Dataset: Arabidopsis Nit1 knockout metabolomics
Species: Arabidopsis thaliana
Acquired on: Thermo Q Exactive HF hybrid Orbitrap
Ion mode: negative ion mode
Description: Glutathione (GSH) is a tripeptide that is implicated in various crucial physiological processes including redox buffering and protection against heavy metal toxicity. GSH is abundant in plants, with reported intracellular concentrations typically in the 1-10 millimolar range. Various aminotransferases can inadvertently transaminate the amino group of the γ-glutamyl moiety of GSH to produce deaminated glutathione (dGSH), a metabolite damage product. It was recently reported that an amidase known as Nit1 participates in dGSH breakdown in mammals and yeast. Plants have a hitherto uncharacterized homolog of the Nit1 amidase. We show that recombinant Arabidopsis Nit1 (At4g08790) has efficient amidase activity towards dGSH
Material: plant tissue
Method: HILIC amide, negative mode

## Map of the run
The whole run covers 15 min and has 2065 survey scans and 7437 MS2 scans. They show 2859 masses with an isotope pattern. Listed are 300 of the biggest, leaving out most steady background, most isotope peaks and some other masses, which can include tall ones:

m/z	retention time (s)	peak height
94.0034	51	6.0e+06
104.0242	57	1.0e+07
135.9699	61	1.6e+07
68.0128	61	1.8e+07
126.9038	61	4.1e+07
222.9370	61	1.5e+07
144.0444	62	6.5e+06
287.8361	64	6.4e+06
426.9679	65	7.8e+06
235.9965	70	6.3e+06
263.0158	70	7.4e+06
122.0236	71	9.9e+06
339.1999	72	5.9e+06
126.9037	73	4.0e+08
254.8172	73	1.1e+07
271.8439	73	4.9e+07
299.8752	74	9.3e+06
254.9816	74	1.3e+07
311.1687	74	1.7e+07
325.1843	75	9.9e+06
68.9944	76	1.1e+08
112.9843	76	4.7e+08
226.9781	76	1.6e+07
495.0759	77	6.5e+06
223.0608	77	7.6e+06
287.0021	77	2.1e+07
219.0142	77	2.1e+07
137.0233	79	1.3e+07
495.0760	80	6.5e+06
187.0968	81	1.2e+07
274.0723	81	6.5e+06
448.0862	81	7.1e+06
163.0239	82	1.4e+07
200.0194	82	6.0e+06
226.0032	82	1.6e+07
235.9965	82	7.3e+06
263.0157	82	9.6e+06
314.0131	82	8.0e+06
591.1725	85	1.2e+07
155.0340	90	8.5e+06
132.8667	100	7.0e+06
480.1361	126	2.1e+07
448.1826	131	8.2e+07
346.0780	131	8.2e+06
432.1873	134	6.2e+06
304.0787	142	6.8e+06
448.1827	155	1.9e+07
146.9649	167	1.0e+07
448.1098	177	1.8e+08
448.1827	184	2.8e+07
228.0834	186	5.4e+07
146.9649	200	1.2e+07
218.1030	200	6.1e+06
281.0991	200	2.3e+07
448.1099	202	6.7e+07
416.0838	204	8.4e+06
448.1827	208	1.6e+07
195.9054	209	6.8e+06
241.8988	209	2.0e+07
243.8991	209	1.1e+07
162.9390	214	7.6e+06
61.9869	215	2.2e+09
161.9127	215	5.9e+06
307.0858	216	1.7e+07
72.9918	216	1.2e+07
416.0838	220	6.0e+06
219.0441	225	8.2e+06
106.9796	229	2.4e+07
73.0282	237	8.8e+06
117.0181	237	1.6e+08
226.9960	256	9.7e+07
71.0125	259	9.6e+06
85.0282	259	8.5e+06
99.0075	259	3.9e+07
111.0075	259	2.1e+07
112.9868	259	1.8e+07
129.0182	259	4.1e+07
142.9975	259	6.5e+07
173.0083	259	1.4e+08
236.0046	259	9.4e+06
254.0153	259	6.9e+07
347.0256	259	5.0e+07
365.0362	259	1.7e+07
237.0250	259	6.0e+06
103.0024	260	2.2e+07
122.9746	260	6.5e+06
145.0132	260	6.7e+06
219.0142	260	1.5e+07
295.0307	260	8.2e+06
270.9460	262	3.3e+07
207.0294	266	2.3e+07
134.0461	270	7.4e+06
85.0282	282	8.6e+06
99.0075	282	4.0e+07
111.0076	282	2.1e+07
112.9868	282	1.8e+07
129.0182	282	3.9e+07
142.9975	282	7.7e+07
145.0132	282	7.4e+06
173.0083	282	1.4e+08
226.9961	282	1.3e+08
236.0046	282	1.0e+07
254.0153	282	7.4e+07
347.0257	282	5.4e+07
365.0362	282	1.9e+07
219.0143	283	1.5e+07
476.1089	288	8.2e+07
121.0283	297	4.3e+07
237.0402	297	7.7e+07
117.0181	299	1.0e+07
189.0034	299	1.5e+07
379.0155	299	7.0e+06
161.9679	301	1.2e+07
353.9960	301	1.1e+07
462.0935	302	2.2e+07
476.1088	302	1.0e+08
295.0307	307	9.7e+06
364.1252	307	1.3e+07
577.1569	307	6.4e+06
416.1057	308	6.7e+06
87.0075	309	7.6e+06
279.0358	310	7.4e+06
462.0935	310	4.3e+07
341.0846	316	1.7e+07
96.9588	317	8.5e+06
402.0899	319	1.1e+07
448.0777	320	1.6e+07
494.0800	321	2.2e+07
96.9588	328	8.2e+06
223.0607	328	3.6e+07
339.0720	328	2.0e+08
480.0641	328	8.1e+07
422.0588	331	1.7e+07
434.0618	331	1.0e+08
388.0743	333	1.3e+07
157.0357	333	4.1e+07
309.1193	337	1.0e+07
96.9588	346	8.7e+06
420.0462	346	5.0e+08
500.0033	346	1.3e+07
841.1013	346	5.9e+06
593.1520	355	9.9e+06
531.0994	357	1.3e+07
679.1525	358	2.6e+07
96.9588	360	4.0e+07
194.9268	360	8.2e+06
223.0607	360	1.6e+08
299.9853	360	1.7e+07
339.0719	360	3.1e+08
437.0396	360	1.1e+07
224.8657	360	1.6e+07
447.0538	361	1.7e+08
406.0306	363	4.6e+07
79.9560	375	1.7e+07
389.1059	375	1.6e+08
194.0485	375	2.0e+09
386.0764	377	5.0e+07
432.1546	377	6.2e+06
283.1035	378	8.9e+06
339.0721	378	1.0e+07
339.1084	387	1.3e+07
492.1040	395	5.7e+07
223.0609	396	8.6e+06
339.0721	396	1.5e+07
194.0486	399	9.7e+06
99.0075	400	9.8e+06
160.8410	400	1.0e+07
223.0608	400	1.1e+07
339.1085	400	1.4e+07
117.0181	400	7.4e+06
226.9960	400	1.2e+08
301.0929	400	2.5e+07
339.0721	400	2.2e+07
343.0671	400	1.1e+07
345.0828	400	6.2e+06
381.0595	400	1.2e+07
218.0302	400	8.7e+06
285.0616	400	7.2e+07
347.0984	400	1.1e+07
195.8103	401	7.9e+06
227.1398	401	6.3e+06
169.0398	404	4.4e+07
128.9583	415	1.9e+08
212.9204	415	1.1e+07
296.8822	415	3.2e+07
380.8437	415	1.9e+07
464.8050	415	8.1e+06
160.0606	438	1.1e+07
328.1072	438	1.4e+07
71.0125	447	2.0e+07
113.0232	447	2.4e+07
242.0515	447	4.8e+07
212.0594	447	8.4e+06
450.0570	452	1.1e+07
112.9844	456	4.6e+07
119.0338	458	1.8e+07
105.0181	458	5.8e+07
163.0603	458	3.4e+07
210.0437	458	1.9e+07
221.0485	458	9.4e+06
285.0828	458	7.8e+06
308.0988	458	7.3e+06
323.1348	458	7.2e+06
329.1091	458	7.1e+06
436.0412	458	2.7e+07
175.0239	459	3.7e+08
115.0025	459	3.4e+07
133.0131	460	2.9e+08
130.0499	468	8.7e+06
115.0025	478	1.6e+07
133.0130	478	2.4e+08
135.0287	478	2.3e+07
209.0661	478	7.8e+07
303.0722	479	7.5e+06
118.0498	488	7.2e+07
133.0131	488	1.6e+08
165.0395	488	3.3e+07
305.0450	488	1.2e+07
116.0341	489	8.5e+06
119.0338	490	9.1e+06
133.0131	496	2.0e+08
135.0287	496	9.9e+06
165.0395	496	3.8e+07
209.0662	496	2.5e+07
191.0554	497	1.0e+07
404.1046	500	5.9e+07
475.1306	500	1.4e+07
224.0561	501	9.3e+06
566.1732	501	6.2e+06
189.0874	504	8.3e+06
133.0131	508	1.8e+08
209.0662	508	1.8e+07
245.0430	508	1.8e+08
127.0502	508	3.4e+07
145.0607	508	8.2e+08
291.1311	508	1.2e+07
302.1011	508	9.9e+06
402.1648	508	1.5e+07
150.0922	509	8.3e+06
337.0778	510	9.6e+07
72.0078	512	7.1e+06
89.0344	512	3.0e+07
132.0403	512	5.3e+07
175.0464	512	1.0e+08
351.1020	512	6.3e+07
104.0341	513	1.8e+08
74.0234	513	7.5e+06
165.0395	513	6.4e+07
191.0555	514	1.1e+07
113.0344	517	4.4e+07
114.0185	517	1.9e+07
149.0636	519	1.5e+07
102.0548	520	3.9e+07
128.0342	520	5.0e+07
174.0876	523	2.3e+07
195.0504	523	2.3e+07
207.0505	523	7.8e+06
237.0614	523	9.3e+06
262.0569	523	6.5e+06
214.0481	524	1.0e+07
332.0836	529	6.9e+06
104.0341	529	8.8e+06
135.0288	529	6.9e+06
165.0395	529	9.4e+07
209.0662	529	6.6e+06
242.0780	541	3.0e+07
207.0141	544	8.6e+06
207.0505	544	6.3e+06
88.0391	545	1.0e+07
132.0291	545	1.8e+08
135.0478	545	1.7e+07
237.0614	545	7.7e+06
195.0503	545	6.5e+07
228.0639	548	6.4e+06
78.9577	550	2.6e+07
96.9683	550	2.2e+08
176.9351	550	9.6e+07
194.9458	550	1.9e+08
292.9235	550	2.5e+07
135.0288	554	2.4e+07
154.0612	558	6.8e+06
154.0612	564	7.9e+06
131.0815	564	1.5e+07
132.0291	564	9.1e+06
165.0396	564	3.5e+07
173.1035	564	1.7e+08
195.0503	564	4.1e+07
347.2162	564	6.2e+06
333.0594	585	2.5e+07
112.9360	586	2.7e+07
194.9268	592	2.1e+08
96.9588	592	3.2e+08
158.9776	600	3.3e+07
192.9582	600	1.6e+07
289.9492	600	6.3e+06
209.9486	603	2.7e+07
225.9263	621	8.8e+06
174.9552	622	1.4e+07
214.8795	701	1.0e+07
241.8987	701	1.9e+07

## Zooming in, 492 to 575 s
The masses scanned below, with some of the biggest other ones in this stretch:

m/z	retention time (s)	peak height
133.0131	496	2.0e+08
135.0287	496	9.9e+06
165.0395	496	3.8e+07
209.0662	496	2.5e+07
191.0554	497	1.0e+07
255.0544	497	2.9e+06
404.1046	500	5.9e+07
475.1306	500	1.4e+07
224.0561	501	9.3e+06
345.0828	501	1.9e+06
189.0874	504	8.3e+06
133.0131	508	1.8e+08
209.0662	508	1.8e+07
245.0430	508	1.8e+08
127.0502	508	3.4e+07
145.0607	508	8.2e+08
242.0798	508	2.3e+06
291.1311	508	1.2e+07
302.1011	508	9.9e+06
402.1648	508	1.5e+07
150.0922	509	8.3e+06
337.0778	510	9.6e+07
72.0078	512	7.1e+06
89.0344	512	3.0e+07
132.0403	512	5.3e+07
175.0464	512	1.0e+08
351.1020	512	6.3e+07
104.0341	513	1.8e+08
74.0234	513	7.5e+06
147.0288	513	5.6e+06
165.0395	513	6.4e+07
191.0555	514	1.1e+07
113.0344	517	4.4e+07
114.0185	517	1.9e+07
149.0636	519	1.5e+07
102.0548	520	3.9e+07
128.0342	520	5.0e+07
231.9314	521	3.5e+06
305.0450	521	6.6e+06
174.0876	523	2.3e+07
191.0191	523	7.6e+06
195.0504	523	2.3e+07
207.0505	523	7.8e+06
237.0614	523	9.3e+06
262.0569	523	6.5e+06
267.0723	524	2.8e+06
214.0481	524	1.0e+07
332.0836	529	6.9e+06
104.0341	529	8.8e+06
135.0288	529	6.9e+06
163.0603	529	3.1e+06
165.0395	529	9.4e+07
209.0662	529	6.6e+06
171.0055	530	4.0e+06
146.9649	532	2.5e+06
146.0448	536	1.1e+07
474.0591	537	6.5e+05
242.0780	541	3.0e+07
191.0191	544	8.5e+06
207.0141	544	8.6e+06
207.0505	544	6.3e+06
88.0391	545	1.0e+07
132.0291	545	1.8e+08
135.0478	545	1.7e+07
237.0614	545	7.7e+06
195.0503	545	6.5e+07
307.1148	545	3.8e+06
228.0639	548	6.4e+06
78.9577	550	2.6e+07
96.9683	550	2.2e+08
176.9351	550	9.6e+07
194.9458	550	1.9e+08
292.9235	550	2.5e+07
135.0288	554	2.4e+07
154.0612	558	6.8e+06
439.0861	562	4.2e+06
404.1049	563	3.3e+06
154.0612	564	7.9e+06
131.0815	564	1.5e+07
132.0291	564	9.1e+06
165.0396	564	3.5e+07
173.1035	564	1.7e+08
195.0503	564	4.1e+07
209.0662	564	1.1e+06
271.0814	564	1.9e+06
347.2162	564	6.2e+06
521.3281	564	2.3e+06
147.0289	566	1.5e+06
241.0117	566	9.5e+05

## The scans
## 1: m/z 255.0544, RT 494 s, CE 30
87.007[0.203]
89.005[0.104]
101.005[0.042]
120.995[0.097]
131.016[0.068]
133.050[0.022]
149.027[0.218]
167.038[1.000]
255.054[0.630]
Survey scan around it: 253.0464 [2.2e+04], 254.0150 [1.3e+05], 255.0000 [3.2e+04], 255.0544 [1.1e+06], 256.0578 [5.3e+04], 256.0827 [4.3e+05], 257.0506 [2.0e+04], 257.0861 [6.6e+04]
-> Ion formula probably C8H15O7S-. Confidence 0.75.
Assigned peaks:
  87.007: C3H3O3-
  89.005: C3H5OS-
  101.005: C4H5OS-
  120.995: C3H5O3S-
  131.016: C5H7O2S-
  149.027: C5H9O3S-
  167.038: C5H11O4S- (C3H4O3 lost)
  255.054: C8H15O7S- precursor

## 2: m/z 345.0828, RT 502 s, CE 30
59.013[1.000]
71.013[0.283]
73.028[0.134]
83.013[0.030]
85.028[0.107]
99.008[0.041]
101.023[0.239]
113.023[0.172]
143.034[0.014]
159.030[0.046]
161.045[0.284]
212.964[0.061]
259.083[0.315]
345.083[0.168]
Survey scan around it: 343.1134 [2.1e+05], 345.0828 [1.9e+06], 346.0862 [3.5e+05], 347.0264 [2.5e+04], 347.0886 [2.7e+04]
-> Ion formula C14H17O10-; adduct and structure open. Confidence 0.95.
Assigned peaks:
  59.013: C2H3O2-
  71.013: C3H3O2-
  73.028: C3H5O2-
  85.028: C4H5O2-
  99.008: C4H3O3-
  101.023: C4H5O3-
  113.023: C5H5O3-
  161.045: C6H9O5-
  345.083: C14H17O10- precursor

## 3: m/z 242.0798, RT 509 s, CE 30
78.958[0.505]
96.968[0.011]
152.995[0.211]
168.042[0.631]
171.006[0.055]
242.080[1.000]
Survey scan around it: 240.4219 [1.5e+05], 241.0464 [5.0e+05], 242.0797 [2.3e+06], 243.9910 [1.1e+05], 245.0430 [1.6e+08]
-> Ion formula C7H17NO6P-; adduct and structure open. Confidence 1.00.
Assigned peaks:
  78.958: O3P-
  152.995: C3H6O5P- (C4H11NO lost)
  168.042: C4H11NO4P- (C3H6O2 lost)
  171.006: C3H8O6P- (C4H9N lost)
  242.080: C7H17NO6P- precursor

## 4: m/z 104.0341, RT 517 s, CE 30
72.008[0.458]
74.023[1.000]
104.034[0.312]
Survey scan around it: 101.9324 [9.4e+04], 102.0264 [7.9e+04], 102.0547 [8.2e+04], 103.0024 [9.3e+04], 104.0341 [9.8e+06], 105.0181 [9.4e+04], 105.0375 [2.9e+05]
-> C3H6NO3-; most likely C3H7NO3 as [M-H]-. No structure assigned. Confidence 0.91.
Assigned peaks:
  72.008: C2H2NO2- (CH4O lost)
  74.023: C2H4NO2- (CH2O lost)
  104.034: C3H6NO3- precursor
Ranked candidates for C3H7NO3 [M-H]-:
  SERINE, NC(CO)C(=O)O: 0.34
  2,3-dihydroxypropanamide, NC(=O)C(O)CO: 0.13
  not listed: 0.53

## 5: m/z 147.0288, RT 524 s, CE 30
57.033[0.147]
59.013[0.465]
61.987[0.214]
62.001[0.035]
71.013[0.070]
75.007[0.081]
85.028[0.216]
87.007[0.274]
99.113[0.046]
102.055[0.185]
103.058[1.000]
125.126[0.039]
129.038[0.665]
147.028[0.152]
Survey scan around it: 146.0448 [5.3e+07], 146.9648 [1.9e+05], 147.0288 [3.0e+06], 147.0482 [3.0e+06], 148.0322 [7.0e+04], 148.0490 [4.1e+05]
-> Ion formula C5H7O5-; adduct and structure open. Much of the strong signal is not assigned to this ion. The spectrum may be mixed.

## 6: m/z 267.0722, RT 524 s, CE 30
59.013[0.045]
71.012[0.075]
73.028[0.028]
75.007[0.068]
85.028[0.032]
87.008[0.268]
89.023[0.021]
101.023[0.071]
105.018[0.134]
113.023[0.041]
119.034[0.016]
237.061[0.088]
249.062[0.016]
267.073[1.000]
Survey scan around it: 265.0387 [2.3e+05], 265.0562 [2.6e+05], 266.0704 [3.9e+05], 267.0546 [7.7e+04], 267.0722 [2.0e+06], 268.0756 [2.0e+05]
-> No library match. Formula candidates: C10H11N4O5-, score 0.19; C10H19O4S2-, score 0.17. Neutral losses: C6H10O5 to 105.018, C6H12O6 to 87.008. Fragments with one fitting formula: 113.023 C5H5O3-, 105.018 C3H5O4-, 101.023 C4H5O3-, 89.023 C3H5O3-, 87.008 C3H3O3-, 75.007 C2H3O3-, 73.028 C3H5O2-, 71.012 C3H3O2-, 59.013 C2H3O2-. Commonly read as 113.023 (hexuronic acid or hexose fragment), though other structures fit.

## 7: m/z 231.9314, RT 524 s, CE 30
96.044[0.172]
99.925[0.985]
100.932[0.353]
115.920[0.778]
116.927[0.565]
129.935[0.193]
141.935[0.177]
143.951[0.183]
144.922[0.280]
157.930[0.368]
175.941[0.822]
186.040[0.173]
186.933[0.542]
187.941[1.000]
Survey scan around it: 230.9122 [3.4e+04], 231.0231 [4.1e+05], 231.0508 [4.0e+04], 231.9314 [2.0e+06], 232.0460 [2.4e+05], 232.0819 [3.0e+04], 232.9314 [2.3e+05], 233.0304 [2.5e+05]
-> Reads as inorganic or metal-containing ion. Confidence 0.80.

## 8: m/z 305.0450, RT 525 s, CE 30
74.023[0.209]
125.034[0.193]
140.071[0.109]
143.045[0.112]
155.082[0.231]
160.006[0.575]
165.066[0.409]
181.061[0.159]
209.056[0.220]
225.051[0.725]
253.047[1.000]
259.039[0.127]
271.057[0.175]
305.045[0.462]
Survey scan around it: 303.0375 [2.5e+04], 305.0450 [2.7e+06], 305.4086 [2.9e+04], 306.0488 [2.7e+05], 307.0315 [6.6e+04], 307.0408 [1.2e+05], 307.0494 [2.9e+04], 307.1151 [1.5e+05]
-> Ion formula probably C10H13N2O7S-. Confidence 0.81.
Assigned peaks:
  74.023: C2H4NO2-
  125.034: C5H5N2O2-
  140.071: C7H10NO2-
  143.045: C5H7N2O3-
  155.082: C7H11N2O2-
  160.006: C5H6NO3S-
  165.066: C8H9N2O2-
  181.061: C8H9N2O3-
  209.056: C9H9N2O4- (CH4O3S lost)
  271.057: C10H11N2O7- (H2S lost)
  305.045: C10H13N2O7S- precursor

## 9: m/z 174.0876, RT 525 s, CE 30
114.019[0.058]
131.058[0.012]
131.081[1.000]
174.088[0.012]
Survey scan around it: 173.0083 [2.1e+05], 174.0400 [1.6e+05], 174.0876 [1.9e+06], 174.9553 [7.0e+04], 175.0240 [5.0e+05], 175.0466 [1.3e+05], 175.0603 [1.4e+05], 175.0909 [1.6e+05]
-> Likely Citrulline, NC(=O)NCCCC(N)C(=O)O (C6H13N3O3, [M-H]-). Confidence 0.78. Class: Carboxylic acids and derivatives.
Assigned peaks:
  114.019: C4H4NO3- (C2H8N2 lost)
  131.081: C5H11N2O2- (HNCO lost)
  174.088: C6H12N3O3- precursor
Ranked candidates for C6H13N3O3 [M-H]-:
  Citrulline, NC(=O)NCCCC(N)C(=O)O: 0.78
  not listed: 0.22

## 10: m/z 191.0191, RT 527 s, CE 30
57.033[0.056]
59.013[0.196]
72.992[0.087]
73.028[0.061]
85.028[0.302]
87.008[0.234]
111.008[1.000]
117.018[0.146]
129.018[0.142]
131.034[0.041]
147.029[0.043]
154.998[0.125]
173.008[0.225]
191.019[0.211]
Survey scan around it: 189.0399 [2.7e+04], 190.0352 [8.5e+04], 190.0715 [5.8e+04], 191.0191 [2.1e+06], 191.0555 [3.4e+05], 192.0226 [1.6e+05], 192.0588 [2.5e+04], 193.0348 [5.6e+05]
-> [M-H]- of C6H8O7; probably Citric acid, O=C(O)CC(O)(CC(=O)O)C(=O)O or a near isomer. Confidence 0.79. Class: Carboxylic acids and derivatives.
Assigned peaks:
  57.033: C3H5O-
  59.013: C2H3O2-
  72.992: C2HO3-
  73.028: C3H5O2-
  85.028: C4H5O2-
  87.008: C3H3O3-
  111.008: C5H3O3- (CH4O4 lost)
  117.018: C4H5O4- (C2H2O3 lost)
  129.018: C5H5O4- (CH2O3 lost)
  147.029: C5H7O5- (CO2 lost)
  173.008: C6H5O6- (H2O lost)
  191.019: C6H7O7- precursor
Ranked candidates for C6H8O7 [M-H]-:
  Citric acid, O=C(O)CC(O)(CC(=O)O)C(=O)O: 0.45
  not listed: 0.55

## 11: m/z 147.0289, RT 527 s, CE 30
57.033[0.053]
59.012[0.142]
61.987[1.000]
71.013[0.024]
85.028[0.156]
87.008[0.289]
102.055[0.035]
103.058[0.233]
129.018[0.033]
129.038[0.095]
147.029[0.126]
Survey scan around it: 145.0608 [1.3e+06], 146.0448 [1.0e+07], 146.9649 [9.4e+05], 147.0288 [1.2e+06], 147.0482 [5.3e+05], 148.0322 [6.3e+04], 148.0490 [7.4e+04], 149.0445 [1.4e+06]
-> Ion formula C5H7O5-; adduct and structure open. A better scan would help confirm this. Much of the strong signal is not assigned to this ion. The spectrum may be mixed.

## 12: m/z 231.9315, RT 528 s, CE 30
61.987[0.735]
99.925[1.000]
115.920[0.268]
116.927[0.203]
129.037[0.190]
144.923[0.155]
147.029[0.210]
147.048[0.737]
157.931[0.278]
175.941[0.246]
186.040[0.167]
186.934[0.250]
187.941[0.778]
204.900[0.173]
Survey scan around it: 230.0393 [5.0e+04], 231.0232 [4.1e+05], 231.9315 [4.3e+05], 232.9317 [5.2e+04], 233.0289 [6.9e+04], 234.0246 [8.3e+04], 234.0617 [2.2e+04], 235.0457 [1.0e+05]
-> Reads as inorganic or metal-containing ion. Confidence 0.80.

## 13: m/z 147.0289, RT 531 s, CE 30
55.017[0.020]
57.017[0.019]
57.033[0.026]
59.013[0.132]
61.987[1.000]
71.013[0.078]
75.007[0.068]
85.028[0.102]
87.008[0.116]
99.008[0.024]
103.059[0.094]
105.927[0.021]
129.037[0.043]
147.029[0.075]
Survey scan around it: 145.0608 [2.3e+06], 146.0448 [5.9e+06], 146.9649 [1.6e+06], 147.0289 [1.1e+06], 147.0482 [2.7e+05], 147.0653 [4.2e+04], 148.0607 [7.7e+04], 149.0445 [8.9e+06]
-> Ion formula C5H7O5-; adduct and structure open. Much of the strong signal is not assigned to this ion. The spectrum may be mixed.

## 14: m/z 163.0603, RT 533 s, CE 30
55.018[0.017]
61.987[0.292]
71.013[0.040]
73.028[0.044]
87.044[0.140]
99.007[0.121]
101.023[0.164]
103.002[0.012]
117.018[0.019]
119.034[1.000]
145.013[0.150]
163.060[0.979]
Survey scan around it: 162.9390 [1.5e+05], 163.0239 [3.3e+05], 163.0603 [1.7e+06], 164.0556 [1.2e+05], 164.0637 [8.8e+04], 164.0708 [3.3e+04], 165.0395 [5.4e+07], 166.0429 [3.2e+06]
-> Ion formula probably C6H11O5-. Confidence 0.83.
Assigned peaks:
  71.013: C3H3O2- (C3H8O3 lost)
  73.028: C3H5O2- (C3H6O3 lost)
  87.044: C4H7O2- (C2H4O3 lost)
  99.007: C4H3O3-
  101.023: C4H5O3- (C2H6O2 lost)
  119.034: C4H7O4- (C2H4O lost)
  163.060: C6H11O5- precursor

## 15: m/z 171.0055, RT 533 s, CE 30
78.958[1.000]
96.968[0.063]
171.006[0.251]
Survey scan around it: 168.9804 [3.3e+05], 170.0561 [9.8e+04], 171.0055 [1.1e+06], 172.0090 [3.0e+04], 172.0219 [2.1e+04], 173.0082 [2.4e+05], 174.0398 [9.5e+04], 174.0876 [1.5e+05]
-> [M-H]- of C3H9O6P; best candidate, uncertain: Glycerol 3-phosphate, O=P(O)(O)OCC(O)CO. Confidence 0.53.
Assigned peaks:
  78.958: O3P- (C3H8O3 lost)
  96.968: H2O4P- (C3H6O2 lost)
  171.006: C3H8O6P- precursor
Ranked candidates for C3H9O6P [M-H]-:
  Glycerol 3-phosphate, O=P(O)(O)OCC(O)CO: 0.53
  Glycerol 2-phosphate, O=P(O)(O)OC(CO)CO: 0.23
  not listed: 0.24

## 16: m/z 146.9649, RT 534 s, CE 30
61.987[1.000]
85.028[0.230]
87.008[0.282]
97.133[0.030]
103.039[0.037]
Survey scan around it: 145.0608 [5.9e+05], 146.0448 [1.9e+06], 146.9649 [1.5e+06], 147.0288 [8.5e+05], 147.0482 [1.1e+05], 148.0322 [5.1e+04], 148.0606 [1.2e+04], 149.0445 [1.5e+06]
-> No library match. No confident formula.

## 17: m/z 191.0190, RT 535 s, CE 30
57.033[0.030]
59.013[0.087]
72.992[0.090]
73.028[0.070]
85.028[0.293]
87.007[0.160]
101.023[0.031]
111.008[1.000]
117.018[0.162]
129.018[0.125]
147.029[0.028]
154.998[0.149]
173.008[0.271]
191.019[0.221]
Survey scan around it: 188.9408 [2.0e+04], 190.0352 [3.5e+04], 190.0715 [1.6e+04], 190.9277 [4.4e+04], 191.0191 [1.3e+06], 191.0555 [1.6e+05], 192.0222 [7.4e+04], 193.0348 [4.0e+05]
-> [M-H]- of C6H8O7; probably Citric acid, O=C(O)CC(O)(CC(=O)O)C(=O)O or a near isomer. Confidence 0.79. Class: Carboxylic acids and derivatives.
Assigned peaks:
  59.013: C2H3O2-
  72.992: C2HO3-
  73.028: C3H5O2-
  85.028: C4H5O2-
  87.007: C3H3O3-
  111.008: C5H3O3- (CH4O4 lost)
  117.018: C4H5O4- (C2H2O3 lost)
  129.018: C5H5O4- (CH2O3 lost)
  173.008: C6H5O6- (H2O lost)
  191.019: C6H7O7- precursor
Ranked candidates for C6H8O7 [M-H]-:
  Citric acid, O=C(O)CC(O)(CC(=O)O)C(=O)O: 0.45
  not listed: 0.55

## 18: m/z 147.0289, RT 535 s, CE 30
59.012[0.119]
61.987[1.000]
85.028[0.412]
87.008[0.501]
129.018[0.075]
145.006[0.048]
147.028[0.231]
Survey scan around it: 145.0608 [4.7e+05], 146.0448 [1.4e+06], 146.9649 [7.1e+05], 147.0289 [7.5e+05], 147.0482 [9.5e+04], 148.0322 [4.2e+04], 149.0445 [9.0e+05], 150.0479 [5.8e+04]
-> Ion formula C5H7O5-; adduct and structure open. Confidence 0.92. The spectrum may be mixed.
Assigned peaks:
  59.012: C2H3O2- (C3H4O3 lost)
  85.028: C4H5O2- (CH2O3 lost)
  87.008: C3H3O3- (C2H4O2 lost)
  129.018: C5H5O4- (H2O lost)
  147.028: C5H7O5- precursor

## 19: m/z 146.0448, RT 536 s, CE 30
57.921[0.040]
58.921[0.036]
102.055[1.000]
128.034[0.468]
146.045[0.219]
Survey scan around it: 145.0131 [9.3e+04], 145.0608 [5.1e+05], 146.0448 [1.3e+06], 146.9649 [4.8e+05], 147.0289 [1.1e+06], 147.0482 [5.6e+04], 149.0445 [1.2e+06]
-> Ion formula probably C5H8NO4-. Confidence 0.84.
Assigned peaks:
  102.055: C4H8NO2- (CO2 lost)
  128.034: C5H6NO3- (H2O lost)
  146.045: C5H8NO4- precursor

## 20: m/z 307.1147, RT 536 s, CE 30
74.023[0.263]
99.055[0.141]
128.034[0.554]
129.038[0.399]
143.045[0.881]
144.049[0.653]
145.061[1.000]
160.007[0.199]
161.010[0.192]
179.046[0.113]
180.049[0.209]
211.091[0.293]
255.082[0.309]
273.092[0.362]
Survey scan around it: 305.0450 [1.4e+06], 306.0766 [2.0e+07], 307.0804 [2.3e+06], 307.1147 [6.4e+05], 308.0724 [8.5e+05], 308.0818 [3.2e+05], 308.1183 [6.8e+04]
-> C11H19N2O8-; most likely C11H20N2O8 as [M-H]-. No structure assigned. Confidence 0.92.
Assigned peaks:
  74.023: C2H4NO2-
  99.055: C4H7N2O-
  128.034: C5H6NO3-
  143.045: C5H7N2O3-
  145.061: C5H9N2O3-
  179.046: C8H7N2O3-
  180.049: C5H10NO6-
  211.091: C6H15N2O6- (C5H4O2 lost)
  255.082: C7H15N2O8- (C4H4 lost)

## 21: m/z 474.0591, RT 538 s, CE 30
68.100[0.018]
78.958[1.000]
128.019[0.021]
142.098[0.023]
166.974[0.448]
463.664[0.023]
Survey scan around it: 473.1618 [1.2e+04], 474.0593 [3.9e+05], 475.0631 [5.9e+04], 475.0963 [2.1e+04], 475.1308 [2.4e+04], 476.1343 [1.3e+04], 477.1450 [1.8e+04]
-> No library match. Formula candidates: C21H17NO10P-, score 0.22.

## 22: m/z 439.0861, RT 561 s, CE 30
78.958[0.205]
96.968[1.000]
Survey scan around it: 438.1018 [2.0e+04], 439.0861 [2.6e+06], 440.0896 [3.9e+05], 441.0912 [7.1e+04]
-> Ion formula probably C12H24O15P-. Confidence 0.67.
Assigned peaks:
  78.958: O3P-
  96.968: H2O4P-

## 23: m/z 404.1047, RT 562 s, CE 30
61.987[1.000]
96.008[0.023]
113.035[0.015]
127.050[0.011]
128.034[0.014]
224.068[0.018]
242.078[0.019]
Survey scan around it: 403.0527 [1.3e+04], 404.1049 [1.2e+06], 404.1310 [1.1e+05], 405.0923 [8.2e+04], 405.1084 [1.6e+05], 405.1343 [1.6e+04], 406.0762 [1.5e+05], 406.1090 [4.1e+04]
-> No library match. Formula candidates: C25H14N3O3-, score 0.11.

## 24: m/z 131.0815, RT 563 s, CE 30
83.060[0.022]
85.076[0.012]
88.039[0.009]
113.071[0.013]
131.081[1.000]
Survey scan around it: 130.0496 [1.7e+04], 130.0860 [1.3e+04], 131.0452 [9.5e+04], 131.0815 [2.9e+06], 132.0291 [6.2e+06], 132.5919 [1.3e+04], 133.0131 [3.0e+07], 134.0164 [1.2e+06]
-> Ion formula C5H11N2O2-; adduct and structure open. Confidence 1.00.
Assigned peaks:
  83.060: C4H7N2- (CH4O2 lost)
  85.076: C4H9N2- (CH2O2 lost)
  88.039: C3H6NO2- (C2H5N lost)
  113.071: C5H9N2O- (H2O lost)
  131.081: C5H11N2O2- precursor

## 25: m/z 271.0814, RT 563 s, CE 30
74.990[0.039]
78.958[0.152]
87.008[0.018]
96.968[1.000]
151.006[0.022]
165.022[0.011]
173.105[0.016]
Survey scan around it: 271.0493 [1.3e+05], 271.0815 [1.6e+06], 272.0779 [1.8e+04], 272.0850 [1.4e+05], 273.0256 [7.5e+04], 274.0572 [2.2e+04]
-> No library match. Formula candidates: C6H16N4O6P-, score 0.25.

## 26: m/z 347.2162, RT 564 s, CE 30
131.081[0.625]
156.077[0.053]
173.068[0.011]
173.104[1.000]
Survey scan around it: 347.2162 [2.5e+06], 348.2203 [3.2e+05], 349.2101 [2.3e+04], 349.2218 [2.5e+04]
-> Ion formula C12H27N8O4-; adduct and structure open. Confidence 1.00.
Assigned peaks:
  131.081: C5H11N2O2-
  156.077: C6H10N3O2-
  173.104: C6H13N4O2-

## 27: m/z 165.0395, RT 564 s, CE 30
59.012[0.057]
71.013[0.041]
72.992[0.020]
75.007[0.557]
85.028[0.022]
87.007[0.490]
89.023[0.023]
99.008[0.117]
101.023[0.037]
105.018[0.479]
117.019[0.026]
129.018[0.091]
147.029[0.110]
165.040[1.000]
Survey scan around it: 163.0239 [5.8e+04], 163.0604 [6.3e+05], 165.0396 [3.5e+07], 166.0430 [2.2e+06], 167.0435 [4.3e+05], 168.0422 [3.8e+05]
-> Ion formula C5H9O6-; adduct and structure open. Confidence 1.00. Class: Organooxygen compounds.
Assigned peaks:
  59.012: C2H3O2-
  71.013: C3H3O2- (C2H6O4 lost)
  75.007: C2H3O3- (C3H6O3 lost)
  85.028: C4H5O2- (CH4O4 lost)
  87.007: C3H3O3- (C2H6O3 lost)
  89.023: C3H5O3- (C2H4O3 lost)
  99.008: C4H3O3-
  101.023: C4H5O3- (CH2O2 + H2O lost)
  105.018: C3H5O4- (C2H4O2 lost)
  117.019: C4H5O4- (CH4O2 lost)
  129.018: C5H5O4- (2 H2O lost)
  147.029: C5H7O5- (H2O lost)
  165.040: C5H9O6- precursor

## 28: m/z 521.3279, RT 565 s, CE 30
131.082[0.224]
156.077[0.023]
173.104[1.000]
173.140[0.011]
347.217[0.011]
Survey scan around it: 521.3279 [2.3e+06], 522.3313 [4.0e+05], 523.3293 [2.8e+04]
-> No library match. No confident formula.

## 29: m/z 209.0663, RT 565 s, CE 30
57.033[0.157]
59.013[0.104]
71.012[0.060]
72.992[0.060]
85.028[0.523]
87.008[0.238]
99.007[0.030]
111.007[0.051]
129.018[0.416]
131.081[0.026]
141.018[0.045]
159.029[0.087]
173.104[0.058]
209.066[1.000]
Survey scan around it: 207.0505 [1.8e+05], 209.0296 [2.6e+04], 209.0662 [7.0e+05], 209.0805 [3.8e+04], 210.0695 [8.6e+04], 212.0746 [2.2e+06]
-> Ion formula C7H13O7-; adduct and structure open. Confidence 1.00.
Assigned peaks:
  57.033: C3H5O-
  59.013: C2H3O2-
  71.012: C3H3O2-
  72.992: C2HO3-
  85.028: C4H5O2-
  87.008: C3H3O3-
  99.007: C4H3O3-
  111.007: C5H3O3-
  129.018: C5H5O4-
  141.018: C6H5O4-
  159.029: C6H7O5-
  209.066: C7H13O7- precursor

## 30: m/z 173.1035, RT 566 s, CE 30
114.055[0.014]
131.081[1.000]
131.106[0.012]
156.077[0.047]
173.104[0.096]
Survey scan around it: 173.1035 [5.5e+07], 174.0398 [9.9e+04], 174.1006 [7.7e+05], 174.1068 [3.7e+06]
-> [M-H]- of C6H14N4O2: Arginine, NC(N)=NCCCC(N)C(=O)O. Confidence 0.92.
Assigned peaks:
  131.081: C5H11N2O2- (CH2N2 lost)
  156.077: C6H10N3O2- (NH3 lost)
  173.104: C6H13N4O2- precursor
Ranked candidates for C6H14N4O2 [M-H]-:
  Arginine, NC(N)=NCCCC(N)C(=O)O: 0.92
  not listed: 0.08

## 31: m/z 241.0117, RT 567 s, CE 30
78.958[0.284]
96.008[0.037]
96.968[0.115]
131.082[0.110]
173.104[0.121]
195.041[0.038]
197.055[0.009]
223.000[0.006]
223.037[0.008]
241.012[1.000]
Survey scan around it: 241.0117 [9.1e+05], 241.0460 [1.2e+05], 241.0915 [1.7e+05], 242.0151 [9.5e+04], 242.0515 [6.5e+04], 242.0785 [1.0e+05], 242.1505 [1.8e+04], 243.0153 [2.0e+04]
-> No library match. No confident formula. Neutral losses: C6H10O5 to 78.958. Fragments with one fitting formula: 96.008 C4H2NO2-.

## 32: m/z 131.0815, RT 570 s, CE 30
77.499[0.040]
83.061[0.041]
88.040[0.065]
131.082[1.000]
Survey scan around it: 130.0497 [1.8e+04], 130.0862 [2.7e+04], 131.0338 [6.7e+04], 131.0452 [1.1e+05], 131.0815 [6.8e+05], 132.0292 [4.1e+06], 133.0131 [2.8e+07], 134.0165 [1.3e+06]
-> Appears at about the same time as scan 30, which has this ion among its fragments, so it may be a piece broken off in the ion source. Going by this scan only: Ion formula probably C5H11N2O2-. A better scan would help confirm this. Confidence 0.83.
Assigned peaks:
  83.061: C4H7N2- (CH4O2 lost)
  88.040: C3H6NO2- (C2H5N lost)
  131.082: C5H11N2O2- precursor

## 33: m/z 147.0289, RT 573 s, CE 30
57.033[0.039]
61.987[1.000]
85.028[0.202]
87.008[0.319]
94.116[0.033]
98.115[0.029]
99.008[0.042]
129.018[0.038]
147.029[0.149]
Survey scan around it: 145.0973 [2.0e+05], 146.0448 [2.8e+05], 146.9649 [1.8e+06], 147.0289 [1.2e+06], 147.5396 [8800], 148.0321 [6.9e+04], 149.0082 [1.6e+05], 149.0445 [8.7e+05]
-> Ion formula C5H7O5-; adduct and structure open. Much of the strong signal is not assigned to this ion. The spectrum may be mixed.

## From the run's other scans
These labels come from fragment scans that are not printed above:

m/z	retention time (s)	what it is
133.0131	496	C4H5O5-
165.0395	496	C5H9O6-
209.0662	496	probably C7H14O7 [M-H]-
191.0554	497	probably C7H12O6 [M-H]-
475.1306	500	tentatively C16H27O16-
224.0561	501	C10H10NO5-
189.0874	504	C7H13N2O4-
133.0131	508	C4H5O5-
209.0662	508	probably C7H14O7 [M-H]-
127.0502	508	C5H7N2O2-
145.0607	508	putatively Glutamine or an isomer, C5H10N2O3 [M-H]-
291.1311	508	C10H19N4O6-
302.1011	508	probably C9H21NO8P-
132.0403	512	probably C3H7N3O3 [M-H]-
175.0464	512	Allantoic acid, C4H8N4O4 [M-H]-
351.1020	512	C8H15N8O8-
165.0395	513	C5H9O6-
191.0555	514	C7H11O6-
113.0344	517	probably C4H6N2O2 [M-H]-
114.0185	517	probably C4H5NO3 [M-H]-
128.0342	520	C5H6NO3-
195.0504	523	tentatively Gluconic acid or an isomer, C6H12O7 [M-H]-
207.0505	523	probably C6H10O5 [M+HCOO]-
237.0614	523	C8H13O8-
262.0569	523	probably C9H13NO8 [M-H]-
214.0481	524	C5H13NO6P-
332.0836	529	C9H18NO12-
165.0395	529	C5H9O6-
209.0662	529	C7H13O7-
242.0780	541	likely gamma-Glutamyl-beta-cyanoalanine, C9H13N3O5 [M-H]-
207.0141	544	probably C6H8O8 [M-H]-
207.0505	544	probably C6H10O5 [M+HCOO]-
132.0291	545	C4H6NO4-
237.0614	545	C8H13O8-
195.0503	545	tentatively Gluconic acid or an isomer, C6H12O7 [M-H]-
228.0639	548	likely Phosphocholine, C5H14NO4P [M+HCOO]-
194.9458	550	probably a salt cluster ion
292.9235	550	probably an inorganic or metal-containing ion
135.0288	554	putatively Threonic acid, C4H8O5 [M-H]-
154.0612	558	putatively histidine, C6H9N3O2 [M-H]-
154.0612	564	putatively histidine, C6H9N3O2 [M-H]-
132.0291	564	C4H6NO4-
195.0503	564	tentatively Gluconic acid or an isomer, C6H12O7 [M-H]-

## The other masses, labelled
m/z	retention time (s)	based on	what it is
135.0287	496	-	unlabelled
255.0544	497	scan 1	tentatively C8H15O7S-
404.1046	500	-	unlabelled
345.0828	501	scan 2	C14H17O10-
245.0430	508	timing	probably [M+Cl]- of the molecule that gives 209.0662 (C7H14O7)
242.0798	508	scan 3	C7H17NO6P-
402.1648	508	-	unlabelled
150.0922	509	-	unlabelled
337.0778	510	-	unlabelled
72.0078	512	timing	probably an in-source fragment of the molecule that gives 104.0341 (C3H7NO3)
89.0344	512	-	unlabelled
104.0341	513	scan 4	probably C3H7NO3 [M-H]-
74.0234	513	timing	probably an in-source fragment of the molecule that gives 104.0341 (C3H7NO3)
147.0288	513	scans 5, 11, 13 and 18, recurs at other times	probably C5H7O5- (the spectrum may be mixed) (perhaps background, or a peak's tail)
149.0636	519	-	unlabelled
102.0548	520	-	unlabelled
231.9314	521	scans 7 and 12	probably an inorganic or metal-containing ion
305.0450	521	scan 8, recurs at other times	tentatively C10H13N2O7S- (perhaps background, or a peak's tail)
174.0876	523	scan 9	likely Citrulline, C6H13N3O3 [M-H]-
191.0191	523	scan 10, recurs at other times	likely Citric acid or an isomer, C6H8O7 [M-H]- (perhaps background, or a peak's tail)
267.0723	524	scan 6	unlabelled
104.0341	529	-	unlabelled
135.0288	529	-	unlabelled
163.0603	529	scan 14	tentatively C6H11O5-
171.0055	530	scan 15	tentatively Glycerol 3-phosphate, C3H9O6P [M-H]-
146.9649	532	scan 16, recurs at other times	unlabelled (perhaps background, or a peak's tail)
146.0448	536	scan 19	tentatively C5H8NO4-
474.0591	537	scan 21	unlabelled
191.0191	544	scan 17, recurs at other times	likely Citric acid or an isomer, C6H8O7 [M-H]- (perhaps background, or a peak's tail)
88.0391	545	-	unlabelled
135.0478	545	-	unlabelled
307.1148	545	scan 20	probably C11H20N2O8 [M-H]-
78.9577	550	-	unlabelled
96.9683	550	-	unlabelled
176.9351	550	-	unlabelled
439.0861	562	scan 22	tentatively C12H24O15P-
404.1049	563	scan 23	unlabelled
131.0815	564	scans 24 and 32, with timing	C5H11N2O2-, probably an in-source fragment of the molecule that gives 173.1035 (Arginine)
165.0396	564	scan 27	C5H9O6-
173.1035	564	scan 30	Arginine, C6H14N4O2 [M-H]-
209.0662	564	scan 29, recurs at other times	C7H13O7- (perhaps background, or a peak's tail)
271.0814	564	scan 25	unlabelled
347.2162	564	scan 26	C12H27N8O4-
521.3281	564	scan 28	unlabelled
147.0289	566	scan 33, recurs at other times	probably C5H7O5- (the spectrum may be mixed) (perhaps background, or a peak's tail)
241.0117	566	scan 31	unlabelled

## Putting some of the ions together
- At 508 s, 2 masses probably come from one molecule, C7H14O7: 209.0662 [M-H]- and 245.0430 [M+Cl]-.
- At 513 s, 3 masses probably come from one molecule, C3H7NO3: 104.0341 [M-H]-, 72.0078 fragment and 74.0234 fragment.
- At 564 s, 2 masses probably come from one molecule, Arginine (C6H14N4O2): 173.1035 [M-H]- and 131.0815 fragment.